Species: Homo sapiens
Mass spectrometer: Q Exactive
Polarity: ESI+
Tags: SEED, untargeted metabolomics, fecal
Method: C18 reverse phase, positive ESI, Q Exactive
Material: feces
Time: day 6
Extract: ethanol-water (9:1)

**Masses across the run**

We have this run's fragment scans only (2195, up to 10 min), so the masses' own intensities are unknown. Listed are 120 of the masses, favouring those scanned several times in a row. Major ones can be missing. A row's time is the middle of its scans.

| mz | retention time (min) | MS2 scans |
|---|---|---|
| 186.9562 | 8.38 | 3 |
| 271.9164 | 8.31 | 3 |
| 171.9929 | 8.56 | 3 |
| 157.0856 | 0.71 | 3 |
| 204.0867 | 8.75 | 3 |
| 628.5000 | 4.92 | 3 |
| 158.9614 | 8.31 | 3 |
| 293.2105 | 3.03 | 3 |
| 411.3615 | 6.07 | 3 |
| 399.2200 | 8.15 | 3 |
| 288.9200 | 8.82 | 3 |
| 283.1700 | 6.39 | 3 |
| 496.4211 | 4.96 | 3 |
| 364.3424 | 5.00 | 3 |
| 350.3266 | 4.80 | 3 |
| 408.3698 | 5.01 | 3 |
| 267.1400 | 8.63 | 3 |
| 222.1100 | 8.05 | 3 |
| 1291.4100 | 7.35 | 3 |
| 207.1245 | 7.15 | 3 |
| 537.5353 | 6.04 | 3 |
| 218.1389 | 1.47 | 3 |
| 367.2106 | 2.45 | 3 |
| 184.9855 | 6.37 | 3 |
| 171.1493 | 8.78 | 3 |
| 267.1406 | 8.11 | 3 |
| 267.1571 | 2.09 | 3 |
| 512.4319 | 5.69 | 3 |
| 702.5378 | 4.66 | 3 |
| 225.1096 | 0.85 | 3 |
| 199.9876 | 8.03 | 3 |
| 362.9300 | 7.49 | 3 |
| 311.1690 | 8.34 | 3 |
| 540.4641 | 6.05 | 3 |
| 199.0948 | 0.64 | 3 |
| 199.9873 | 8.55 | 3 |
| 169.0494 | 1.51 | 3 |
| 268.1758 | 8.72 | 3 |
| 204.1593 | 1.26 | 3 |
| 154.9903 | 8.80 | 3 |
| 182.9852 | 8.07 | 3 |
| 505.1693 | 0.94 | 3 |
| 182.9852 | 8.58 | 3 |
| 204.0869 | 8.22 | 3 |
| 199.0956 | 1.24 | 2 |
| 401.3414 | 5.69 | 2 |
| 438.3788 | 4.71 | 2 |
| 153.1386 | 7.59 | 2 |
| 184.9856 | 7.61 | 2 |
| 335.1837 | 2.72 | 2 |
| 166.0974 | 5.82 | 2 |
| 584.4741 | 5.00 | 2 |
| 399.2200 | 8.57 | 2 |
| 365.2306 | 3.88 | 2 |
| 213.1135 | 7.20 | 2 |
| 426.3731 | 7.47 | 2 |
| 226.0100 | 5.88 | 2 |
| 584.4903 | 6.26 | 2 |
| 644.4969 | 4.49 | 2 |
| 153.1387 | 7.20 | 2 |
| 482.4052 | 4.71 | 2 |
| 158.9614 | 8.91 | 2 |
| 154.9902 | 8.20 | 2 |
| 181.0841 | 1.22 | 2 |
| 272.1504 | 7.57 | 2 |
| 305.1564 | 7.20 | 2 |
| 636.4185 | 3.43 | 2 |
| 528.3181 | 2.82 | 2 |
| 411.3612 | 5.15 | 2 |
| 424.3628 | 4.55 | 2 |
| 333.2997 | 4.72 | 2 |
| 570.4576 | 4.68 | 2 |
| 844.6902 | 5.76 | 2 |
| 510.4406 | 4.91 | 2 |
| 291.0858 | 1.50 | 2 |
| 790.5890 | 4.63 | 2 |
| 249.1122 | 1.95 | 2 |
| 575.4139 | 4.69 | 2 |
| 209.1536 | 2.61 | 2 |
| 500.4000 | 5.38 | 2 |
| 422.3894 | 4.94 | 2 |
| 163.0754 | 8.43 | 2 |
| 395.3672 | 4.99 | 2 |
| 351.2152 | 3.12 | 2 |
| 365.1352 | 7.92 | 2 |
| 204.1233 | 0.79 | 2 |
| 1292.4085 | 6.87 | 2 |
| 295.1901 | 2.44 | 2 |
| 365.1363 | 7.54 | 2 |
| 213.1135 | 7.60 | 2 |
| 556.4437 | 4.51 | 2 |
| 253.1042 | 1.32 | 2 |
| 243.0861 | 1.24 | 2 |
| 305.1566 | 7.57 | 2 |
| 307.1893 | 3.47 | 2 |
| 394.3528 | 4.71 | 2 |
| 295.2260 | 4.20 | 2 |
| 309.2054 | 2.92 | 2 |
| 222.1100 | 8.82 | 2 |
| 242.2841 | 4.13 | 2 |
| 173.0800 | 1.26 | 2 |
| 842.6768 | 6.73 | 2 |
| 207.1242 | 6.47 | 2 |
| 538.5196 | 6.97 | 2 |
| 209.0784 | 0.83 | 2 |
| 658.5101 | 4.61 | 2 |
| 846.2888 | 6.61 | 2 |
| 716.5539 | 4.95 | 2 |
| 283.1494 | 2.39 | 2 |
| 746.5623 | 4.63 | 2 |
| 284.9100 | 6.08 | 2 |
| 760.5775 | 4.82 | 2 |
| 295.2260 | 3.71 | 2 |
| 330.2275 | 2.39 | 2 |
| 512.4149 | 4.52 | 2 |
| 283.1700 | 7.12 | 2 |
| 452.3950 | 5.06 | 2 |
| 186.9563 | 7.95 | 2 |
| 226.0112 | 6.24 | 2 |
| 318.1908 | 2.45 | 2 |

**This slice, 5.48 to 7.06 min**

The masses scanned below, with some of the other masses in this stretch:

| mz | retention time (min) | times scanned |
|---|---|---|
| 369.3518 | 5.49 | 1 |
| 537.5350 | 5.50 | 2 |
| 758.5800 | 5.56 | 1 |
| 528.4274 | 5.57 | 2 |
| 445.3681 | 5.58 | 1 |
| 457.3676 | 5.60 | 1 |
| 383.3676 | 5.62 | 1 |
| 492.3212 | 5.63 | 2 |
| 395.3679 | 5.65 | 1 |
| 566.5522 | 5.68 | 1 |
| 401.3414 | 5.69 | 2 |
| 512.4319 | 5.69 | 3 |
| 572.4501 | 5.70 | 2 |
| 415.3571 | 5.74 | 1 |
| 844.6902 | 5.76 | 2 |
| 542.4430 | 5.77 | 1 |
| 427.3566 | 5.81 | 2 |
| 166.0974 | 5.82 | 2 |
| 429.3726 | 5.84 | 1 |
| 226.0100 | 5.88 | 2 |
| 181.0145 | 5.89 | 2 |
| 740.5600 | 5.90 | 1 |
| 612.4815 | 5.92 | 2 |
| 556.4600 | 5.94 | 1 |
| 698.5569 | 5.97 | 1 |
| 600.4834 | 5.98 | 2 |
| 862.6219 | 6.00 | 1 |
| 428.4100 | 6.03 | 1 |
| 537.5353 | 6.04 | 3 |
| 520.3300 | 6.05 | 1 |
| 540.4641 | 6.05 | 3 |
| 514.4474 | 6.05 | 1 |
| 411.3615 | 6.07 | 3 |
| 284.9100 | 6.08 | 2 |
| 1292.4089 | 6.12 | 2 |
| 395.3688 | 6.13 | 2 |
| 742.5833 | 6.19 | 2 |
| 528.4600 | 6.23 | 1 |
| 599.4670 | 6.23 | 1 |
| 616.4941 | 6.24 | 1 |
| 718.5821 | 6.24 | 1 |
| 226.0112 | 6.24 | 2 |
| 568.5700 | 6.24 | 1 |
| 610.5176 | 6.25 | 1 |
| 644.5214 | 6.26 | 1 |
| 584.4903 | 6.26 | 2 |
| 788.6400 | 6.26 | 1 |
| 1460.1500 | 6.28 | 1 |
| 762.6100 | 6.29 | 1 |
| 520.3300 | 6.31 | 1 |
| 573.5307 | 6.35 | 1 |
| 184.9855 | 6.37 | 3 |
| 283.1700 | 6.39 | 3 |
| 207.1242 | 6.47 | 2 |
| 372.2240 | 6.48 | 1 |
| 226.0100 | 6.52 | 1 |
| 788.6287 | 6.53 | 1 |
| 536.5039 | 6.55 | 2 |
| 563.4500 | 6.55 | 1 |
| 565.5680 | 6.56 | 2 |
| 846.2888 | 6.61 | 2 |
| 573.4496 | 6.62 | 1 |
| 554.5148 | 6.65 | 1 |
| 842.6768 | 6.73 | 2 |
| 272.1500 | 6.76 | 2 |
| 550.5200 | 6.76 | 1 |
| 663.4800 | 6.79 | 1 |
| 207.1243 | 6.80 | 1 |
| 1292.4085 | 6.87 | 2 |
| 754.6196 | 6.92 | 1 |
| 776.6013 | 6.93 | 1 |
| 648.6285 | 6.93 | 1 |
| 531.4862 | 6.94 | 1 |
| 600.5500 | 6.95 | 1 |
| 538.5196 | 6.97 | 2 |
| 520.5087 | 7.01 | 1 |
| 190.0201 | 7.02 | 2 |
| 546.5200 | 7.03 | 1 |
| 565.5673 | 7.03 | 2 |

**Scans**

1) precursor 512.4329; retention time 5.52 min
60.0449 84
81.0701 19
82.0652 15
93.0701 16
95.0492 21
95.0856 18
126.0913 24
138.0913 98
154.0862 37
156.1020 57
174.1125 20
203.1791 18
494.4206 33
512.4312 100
Neutral losses: H2O to 494.4206. Best ion formula, uncertain: C30H58NO5+. This scan alone may not settle the call.

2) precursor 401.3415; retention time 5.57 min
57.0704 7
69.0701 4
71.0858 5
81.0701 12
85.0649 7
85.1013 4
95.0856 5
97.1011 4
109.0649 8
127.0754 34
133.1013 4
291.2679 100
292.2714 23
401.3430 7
Fragment formulas: 291.2679 C20H35O+, 127.0754 C7H11O2+, 109.0649 C7H9O+, 85.0649 C5H9O+, 81.0701 C6H9+, 57.0704 C4H9+. Best ion formula, uncertain: C27H45O2+.

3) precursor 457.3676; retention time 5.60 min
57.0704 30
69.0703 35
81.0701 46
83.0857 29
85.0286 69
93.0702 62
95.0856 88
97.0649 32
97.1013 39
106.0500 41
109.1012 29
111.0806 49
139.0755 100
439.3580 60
Fragment formulas: 139.0755 C8H11O2+, 95.0856 C7H11+, 93.0702 C7H9+, 85.0286 C4H5O2+. Composition C30H49O3+; not identified further.

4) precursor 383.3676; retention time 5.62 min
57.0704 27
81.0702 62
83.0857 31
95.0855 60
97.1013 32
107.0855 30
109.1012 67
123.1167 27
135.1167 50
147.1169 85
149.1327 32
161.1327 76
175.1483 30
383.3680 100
Assigned ions: 161.1327 C12H17+, 147.1169 C11H15+, 135.1167 C10H15+, 109.1012 C8H13+, 95.0855 C7H11+, 81.0702 C6H9+. Composition C28H47+; not identified further. Class: Steroids and steroid derivatives.
Possible structures for C28H48O [M+H-H2O]+ (probability):
Campesterol, CC(C)C(C)CCC(C)C1CCC2C3CC=C4CC(O)CCC4(C)C3CCC12C: 0.28
something else: 0.72

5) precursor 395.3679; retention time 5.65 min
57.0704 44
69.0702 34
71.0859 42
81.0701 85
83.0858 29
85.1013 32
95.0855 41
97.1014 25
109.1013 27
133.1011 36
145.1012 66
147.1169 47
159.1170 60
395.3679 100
C29H47+; most likely C29H50O2 as [M+H-2H2O]+. No structure assigned. Class: Steroids and steroid derivatives.

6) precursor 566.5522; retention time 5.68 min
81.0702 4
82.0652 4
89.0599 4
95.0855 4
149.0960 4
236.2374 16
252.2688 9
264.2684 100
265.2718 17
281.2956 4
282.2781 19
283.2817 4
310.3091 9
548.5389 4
Assigned ions: 282.2781 C18H36NO+, 264.2684 C18H34N+. [M+H]+ of Cer 18:1;O2/18:0, C36H71NO3 (rule-based lipid annotation). Double-bond positions are not determined.

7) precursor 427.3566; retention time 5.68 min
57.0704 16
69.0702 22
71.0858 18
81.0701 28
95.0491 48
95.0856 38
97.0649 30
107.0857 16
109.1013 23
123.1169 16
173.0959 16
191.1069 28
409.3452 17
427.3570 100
Assigned product ions: 97.0649 C6H9O+, 95.0856 C7H11+, 95.0491 C6H7O+. C29H47O2+; most likely C29H46O2 as [M+H]+. No structure assigned.
Possible structures for C29H46O2 [M+H]+ (probability):
Stigmast-4-ene-3,6-dione, CCC(CCC(C)C1CCC2C3CC(=O)C4=CC(=O)CCC4(C)C3CCC12C)C(C)C: 0.38
something else: 0.62

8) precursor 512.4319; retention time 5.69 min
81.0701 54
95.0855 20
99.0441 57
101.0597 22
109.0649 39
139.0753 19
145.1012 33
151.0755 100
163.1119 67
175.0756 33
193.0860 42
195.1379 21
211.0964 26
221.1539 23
C30H58NO5+; most likely C30H54O5 as [M+NH4]+. No structure assigned. This scan alone may not settle the call.

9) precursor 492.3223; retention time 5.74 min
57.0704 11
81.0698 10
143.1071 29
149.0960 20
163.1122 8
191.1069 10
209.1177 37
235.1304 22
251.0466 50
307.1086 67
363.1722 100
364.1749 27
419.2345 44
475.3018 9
Fragment formulas: 419.2345 C24H36O4P+, 363.1722 C20H28O4P+, 307.1086 C16H20O4P+, 251.0466 C12H12O4P+, 149.0960 C10H13O+, 57.0704 C4H9+. [M+NH4]+ of C28H43O4P; best candidate, uncertain: bis(2,4-ditert-butylphenyl) hydrogen phosphate, CC(C)(C)c1ccc(OP(=O)(O)Oc2ccc(C(C)(C)C)cc2C(C)(C)C)c(C(C)(C)C)c1. Class: Organic phosphoric acids and derivatives.
Possible structures for C28H43O4P [M+NH4]+ (probability):
bis(2,4-ditert-butylphenyl) hydrogen phosphate, CC(C)(C)c1ccc(OP(=O)(O)Oc2ccc(C(C)(C)C)cc2C(C)(C)C)c(C(C)(C)C)c1: 0.60
bis(2,6-ditert-butylphenyl) hydrogen phosphate, CC(C)(C)c1cccc(C(C)(C)C)c1OP(=O)(O)Oc1c(C(C)(C)C)cccc1C(C)(C)C: 0.04
bis(3,5-ditert-butylphenyl) hydrogen phosphate, CC(C)(C)c1cc(OP(=O)(O)Oc2cc(C(C)(C)C)cc(C(C)(C)C)c2)cc(C(C)(C)C)c1: 0.03
something else: 0.33

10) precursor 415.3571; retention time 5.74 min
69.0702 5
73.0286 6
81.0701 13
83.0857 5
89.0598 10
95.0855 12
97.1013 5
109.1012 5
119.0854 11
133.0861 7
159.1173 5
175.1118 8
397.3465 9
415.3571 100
Fragment formulas: 397.3465 C28H45O+, 119.0854 C9H11+, 95.0855 C7H11+, 81.0701 C6H9+. C28H47O2+; most likely C28H46O2 as [M+H]+. No structure assigned. Class: Steroids and steroid derivatives.
Possible structures for C28H46O2 [M+H]+ (probability):
7-Ketocampesterol, CC(C)C(C)CCC(C)C1CCC2C3C(=O)C=C4CC(O)CCC4(C)C3CCC12C: 0.04
CCC(CCCC1CCC2C3C(=O)C=C4CC(O)CCC4(C)C3CCC12C)C(C)C: 0.04
CC(C)C(C)CCC(C)C1CCC2C3C(C=O)=C4CC(O)CCC4(C)C3CCC12C: 0.04
something else: 0.88

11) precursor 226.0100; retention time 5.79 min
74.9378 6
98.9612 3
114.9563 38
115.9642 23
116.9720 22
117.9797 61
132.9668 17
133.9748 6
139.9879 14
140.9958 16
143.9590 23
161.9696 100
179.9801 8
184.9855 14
Likely inorganic or metal-containing ion.

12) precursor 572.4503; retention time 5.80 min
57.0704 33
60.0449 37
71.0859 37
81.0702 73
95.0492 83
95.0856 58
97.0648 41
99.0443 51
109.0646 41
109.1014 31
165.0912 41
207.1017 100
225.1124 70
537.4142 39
Neutral losses: H2O + NH3 to 537.4142. Best ion formula, uncertain: C32H62NO7+.

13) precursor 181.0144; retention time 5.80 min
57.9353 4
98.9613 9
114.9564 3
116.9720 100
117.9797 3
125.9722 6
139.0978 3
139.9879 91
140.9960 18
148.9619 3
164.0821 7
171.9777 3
Likely inorganic or metal-containing ion.

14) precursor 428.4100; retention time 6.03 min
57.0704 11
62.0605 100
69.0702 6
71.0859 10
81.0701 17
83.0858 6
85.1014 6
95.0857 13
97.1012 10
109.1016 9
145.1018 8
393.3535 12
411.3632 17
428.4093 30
Fragment formulas: 97.1012 C7H13+, 95.0857 C7H11+, 81.0701 C6H9+, 71.0859 C5H11+, 62.0605 C2H8NO+, 57.0704 C4H9+. C26H54NO3+; most likely C26H53NO3 as [M+H]+. No structure assigned.

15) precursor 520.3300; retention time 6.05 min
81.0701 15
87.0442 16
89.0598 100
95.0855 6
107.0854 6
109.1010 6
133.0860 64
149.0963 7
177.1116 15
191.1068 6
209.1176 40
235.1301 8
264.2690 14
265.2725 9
Peaks explained: 209.1176 C12H17O3+, 133.0860 C6H13O3+, 89.0598 C4H9O2+. Tentatively undecaethylene glycol, OCCOCCOCCOCCOCCOCCOCCOCCOCCOCCOCCO or a related isomer (C22H46O12, [M+NH4]+). Class: Organooxygen compounds.
Possible structures for C22H46O12 [M+NH4]+ (probability):
undecaethylene glycol, OCCOCCOCCOCCOCCOCCOCCOCCOCCOCCOCCO: 0.36
something else: 0.64

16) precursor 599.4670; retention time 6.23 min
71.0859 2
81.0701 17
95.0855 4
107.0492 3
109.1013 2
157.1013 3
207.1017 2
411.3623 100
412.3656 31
Fragment formulas: 411.3623 C29H47O+, 81.0701 C6H9+. C38H63O5+; most likely C38H62O5 as [M+H]+. No structure assigned. Class: Steroids and steroid derivatives.
Possible structures for C38H62O5 [M+H]+ (probability):
CCC(CCC(C)C1CCC2C3C(=O)C=C4CC(OC(=O)CCCCCCCC(=O)O)CCC4(C)C3CCC12C)C(C)C (in silico): 0.13
CCCCCCCCCCCCC=CC12C(=O)OC3(C)OC4(C)OC(=O)C(=CC1CCCCCCCCCCCC)C4C32: 0.06
something else: 0.81

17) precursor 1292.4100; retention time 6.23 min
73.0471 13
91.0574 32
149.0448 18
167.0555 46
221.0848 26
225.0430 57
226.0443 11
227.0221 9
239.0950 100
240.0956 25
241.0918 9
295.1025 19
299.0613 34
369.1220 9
Likely siloxane background ion.

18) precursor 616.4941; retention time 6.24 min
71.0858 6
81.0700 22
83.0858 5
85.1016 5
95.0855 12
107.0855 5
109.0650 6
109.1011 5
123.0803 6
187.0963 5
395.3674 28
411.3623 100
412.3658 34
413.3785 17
Appears at about the same time as scan 16, and the two masses fit one molecule, C38H62O5, as [M+H]+ there and [M+NH4]+ here. So this ion is probably C38H66NO5+.

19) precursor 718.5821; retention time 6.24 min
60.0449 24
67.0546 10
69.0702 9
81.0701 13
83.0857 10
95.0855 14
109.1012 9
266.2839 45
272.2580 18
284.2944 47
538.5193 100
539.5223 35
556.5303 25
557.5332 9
Neutral losses: C6H10O5 to 556.5303, C6H12O6 to 538.5193. Assigned ions: 556.5303 C34H70NO4+, 538.5193 C34H68NO3+, 284.2944 C18H38NO+, 272.2580 C16H34NO2+, 266.2839 C18H36N+, 60.0449 C2H6NO+. Tentatively the lipid HexCer 34:0;O3 (C40H79NO9, [M+H]+).

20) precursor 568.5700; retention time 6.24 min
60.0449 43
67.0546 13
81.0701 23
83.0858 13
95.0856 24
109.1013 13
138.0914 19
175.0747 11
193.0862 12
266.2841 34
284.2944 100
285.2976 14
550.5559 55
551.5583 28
Likely the lipid Cer 36:0;O2 (C36H73NO3, [M+H]+).

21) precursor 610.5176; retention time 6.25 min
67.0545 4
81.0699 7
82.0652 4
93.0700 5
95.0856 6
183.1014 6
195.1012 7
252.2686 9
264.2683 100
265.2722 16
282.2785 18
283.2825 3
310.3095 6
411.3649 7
Fragments: 282.2785 C18H36NO+, 264.2683 C18H34N+. Likely the lipid Cer 40:7;O2 (C40H67NO3, [M+H]+).

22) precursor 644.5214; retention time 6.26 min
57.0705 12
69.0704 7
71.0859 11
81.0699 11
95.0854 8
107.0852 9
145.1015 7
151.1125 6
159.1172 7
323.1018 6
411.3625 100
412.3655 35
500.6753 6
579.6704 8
By mass alone: 107.0852 C8H11+, 95.0854 C7H11+, 81.0699 C6H9+, 71.0859 C5H11+, 57.0705 C4H9+.

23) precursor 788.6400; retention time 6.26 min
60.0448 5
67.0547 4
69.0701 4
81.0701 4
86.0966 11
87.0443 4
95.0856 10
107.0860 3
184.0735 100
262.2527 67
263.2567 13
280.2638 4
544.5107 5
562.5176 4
By mass alone: 95.0856 C7H11+, 86.0966 C5H12N+, 60.0448 C2H6NO+.

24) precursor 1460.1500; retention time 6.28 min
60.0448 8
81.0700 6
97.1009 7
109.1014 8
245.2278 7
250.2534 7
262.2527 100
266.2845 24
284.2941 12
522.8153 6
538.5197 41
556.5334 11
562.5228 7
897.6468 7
By mass alone: 109.1014 C8H13+, 97.1009 C7H13+, 81.0700 C6H9+, 60.0448 C2H6NO+.

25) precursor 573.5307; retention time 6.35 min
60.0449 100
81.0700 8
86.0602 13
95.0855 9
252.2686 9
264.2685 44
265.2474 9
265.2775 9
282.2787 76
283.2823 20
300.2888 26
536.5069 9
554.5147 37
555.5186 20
Neutral losses: H2O to 555.5186. Likely the lipid Cer 34:0;O4 (C34H69NO5, [M+H]+). The selected precursor is its M+1 isotope peak.

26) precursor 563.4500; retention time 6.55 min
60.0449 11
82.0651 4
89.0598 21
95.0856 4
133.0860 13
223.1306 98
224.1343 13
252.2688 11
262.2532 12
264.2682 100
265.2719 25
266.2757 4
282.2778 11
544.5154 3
By mass alone: 89.0598 C4H9O2+, 60.0449 C2H6NO+. Often a marker: 89.0598 (polyethylene glycol unit); isomers are possible.

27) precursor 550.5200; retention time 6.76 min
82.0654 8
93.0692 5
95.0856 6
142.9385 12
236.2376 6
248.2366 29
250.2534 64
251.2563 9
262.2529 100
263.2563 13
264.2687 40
Fragment formulas: 262.2529 C18H32N+, 250.2534 C17H32N+. C35H68NO3+; most likely C35H67NO3 as [M+H]+. No structure assigned.

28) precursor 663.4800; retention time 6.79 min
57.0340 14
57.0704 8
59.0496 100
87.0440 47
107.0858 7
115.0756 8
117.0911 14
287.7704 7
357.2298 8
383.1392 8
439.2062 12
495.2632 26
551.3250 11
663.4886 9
By mass alone: 107.0858 C8H11+, 87.0440 C4H7O2+, 59.0496 C3H7O+, 57.0704 C4H9+, 57.0340 C3H5O+. Ranked ion formulas (unconfirmed): C39H67O8+, score 0.20; C37H68NaO8+, score 0.18.

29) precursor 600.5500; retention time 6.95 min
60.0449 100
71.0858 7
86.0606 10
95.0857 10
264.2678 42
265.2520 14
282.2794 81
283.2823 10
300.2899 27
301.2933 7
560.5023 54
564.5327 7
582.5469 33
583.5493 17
Peaks explained: 582.5469 C36H72NO4+, 300.2899 C18H38NO2+, 282.2794 C18H36NO+, 265.2520 C18H33O+, 264.2678 C18H34N+, 60.0449 C2H6NO+. C36H74NO5+; most likely C36H73NO5 as [M+H]+. No structure assigned.

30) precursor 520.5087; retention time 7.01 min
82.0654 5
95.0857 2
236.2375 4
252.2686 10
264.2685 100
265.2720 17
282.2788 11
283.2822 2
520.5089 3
Peaks explained: 282.2788 C18H36NO+, 264.2685 C18H34N+. Composition C34H66NO2+; not identified further. Class: Sphingolipids.

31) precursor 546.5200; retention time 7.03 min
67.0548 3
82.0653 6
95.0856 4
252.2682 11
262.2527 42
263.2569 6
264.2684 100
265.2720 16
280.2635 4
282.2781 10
Assigned ions: 282.2781 C18H36NO+, 280.2635 C18H34NO+, 264.2684 C18H34N+, 262.2527 C18H32N+, 252.2682 C17H34N+, 82.0653 C5H8N+. Composition C36H68NO2+; not identified further. Class: Sphingolipids.

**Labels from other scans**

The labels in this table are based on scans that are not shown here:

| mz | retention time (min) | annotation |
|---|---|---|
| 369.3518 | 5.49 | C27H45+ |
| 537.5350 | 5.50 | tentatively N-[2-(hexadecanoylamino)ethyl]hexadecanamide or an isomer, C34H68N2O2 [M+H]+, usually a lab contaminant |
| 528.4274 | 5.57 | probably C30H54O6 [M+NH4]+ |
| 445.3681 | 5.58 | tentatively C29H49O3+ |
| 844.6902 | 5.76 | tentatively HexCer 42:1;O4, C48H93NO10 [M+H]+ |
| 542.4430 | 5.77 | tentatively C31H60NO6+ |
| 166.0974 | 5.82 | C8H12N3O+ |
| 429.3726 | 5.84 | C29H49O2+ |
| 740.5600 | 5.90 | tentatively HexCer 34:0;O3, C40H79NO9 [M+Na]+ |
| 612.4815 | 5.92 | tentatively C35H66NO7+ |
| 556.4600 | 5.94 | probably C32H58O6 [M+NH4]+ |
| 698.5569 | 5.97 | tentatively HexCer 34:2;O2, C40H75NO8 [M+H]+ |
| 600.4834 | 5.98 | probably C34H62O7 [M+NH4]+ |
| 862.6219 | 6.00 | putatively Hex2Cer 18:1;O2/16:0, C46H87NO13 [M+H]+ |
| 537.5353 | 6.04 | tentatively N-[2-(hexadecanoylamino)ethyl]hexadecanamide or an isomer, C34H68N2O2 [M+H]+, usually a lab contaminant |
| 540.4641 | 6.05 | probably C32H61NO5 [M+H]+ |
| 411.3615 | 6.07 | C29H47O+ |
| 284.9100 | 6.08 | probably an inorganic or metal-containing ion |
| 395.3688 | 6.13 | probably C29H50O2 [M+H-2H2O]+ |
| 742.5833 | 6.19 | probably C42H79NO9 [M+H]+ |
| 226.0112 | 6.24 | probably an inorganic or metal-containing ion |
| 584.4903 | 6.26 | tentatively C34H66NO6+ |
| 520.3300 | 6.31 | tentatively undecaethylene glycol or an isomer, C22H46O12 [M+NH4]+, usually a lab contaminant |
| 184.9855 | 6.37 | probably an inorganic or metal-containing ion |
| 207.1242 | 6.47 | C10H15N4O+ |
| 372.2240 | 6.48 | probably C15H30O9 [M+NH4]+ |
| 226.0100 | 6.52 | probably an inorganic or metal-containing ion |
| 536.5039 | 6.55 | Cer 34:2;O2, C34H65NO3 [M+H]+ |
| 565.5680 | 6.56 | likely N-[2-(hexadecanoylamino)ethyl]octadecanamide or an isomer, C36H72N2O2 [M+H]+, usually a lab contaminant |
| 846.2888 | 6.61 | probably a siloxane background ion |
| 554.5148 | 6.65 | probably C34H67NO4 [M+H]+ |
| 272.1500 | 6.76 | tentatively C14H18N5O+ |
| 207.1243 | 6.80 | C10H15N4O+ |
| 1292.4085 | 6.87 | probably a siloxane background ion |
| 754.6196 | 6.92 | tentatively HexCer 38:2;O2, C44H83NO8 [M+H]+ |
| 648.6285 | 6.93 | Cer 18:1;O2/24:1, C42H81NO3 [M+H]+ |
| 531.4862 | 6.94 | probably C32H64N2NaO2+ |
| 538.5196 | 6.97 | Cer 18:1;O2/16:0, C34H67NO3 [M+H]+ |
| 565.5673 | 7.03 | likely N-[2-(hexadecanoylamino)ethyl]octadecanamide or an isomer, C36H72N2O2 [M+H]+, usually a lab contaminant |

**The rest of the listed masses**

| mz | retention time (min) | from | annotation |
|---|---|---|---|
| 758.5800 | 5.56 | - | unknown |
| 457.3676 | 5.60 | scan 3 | C30H49O3+ |
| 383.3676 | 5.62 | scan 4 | C28H47+ |
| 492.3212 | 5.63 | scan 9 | tentatively bis(2,4-ditert-butylphenyl) hydrogen phosphate, C28H43O4P [M+NH4]+, usually a lab contaminant |
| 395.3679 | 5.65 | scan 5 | probably C29H50O2 [M+H-2H2O]+ |
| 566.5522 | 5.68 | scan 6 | Cer 18:1;O2/18:0, C36H71NO3 [M+H]+ |
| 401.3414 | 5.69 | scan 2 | tentatively C27H45O2+ |
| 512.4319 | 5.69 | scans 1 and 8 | probably C30H54O5 [M+NH4]+ |
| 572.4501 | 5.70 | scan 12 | tentatively C32H62NO7+ |
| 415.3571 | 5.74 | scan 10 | probably C28H46O2 [M+H]+ |
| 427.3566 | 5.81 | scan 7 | probably C29H46O2 [M+H]+ |
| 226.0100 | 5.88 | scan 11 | probably an inorganic or metal-containing ion |
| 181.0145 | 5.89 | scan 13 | probably an inorganic or metal-containing ion |
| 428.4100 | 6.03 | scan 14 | probably C26H53NO3 [M+H]+ |
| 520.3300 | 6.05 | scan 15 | tentatively undecaethylene glycol or an isomer, C22H46O12 [M+NH4]+, usually a lab contaminant |
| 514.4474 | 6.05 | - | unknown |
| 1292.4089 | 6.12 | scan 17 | probably a siloxane background ion |
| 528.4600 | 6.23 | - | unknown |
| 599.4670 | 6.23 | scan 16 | probably C38H62O5 [M+H]+ |
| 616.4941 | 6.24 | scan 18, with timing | probably [M+NH4]+ of the molecule that gives 599.4670 (C38H62O5) |
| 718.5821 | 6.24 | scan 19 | tentatively HexCer 34:0;O3, C40H79NO9 [M+H]+ |
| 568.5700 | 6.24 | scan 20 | likely Cer 36:0;O2, C36H73NO3 [M+H]+ |
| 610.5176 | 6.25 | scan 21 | likely Cer 40:7;O2, C40H67NO3 [M+H]+ |
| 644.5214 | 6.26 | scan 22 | unknown |
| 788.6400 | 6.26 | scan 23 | unknown |
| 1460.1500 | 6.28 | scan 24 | unknown |
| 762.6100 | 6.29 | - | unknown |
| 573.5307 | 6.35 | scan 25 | perhaps an isotope peak of C34H70NO5+ |
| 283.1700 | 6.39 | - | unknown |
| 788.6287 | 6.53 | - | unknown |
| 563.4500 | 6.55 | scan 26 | unknown |
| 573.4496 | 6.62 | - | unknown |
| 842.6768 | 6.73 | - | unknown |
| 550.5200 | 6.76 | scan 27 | probably C35H67NO3 [M+H]+ |
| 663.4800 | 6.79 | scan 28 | unknown |
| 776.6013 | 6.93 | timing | probably [M+Na]+ of the molecule that gives 754.6196 (tentatively HexCer 38:2;O2) |
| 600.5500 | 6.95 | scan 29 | probably C36H73NO5 [M+H]+ |
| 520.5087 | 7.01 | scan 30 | C34H66NO2+ |
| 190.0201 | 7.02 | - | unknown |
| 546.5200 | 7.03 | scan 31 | C36H68NO2+ |

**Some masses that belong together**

- At 6.23 min, 2 masses probably come from one molecule, C38H62O5: 599.4670 [M+H]+ and 616.4941 [M+NH4]+.
- At 6.92 min, 2 masses probably come from one molecule, tentatively HexCer 38:2;O2 (C44H83NO8): 754.6196 [M+H]+ and 776.6013 [M+Na]+.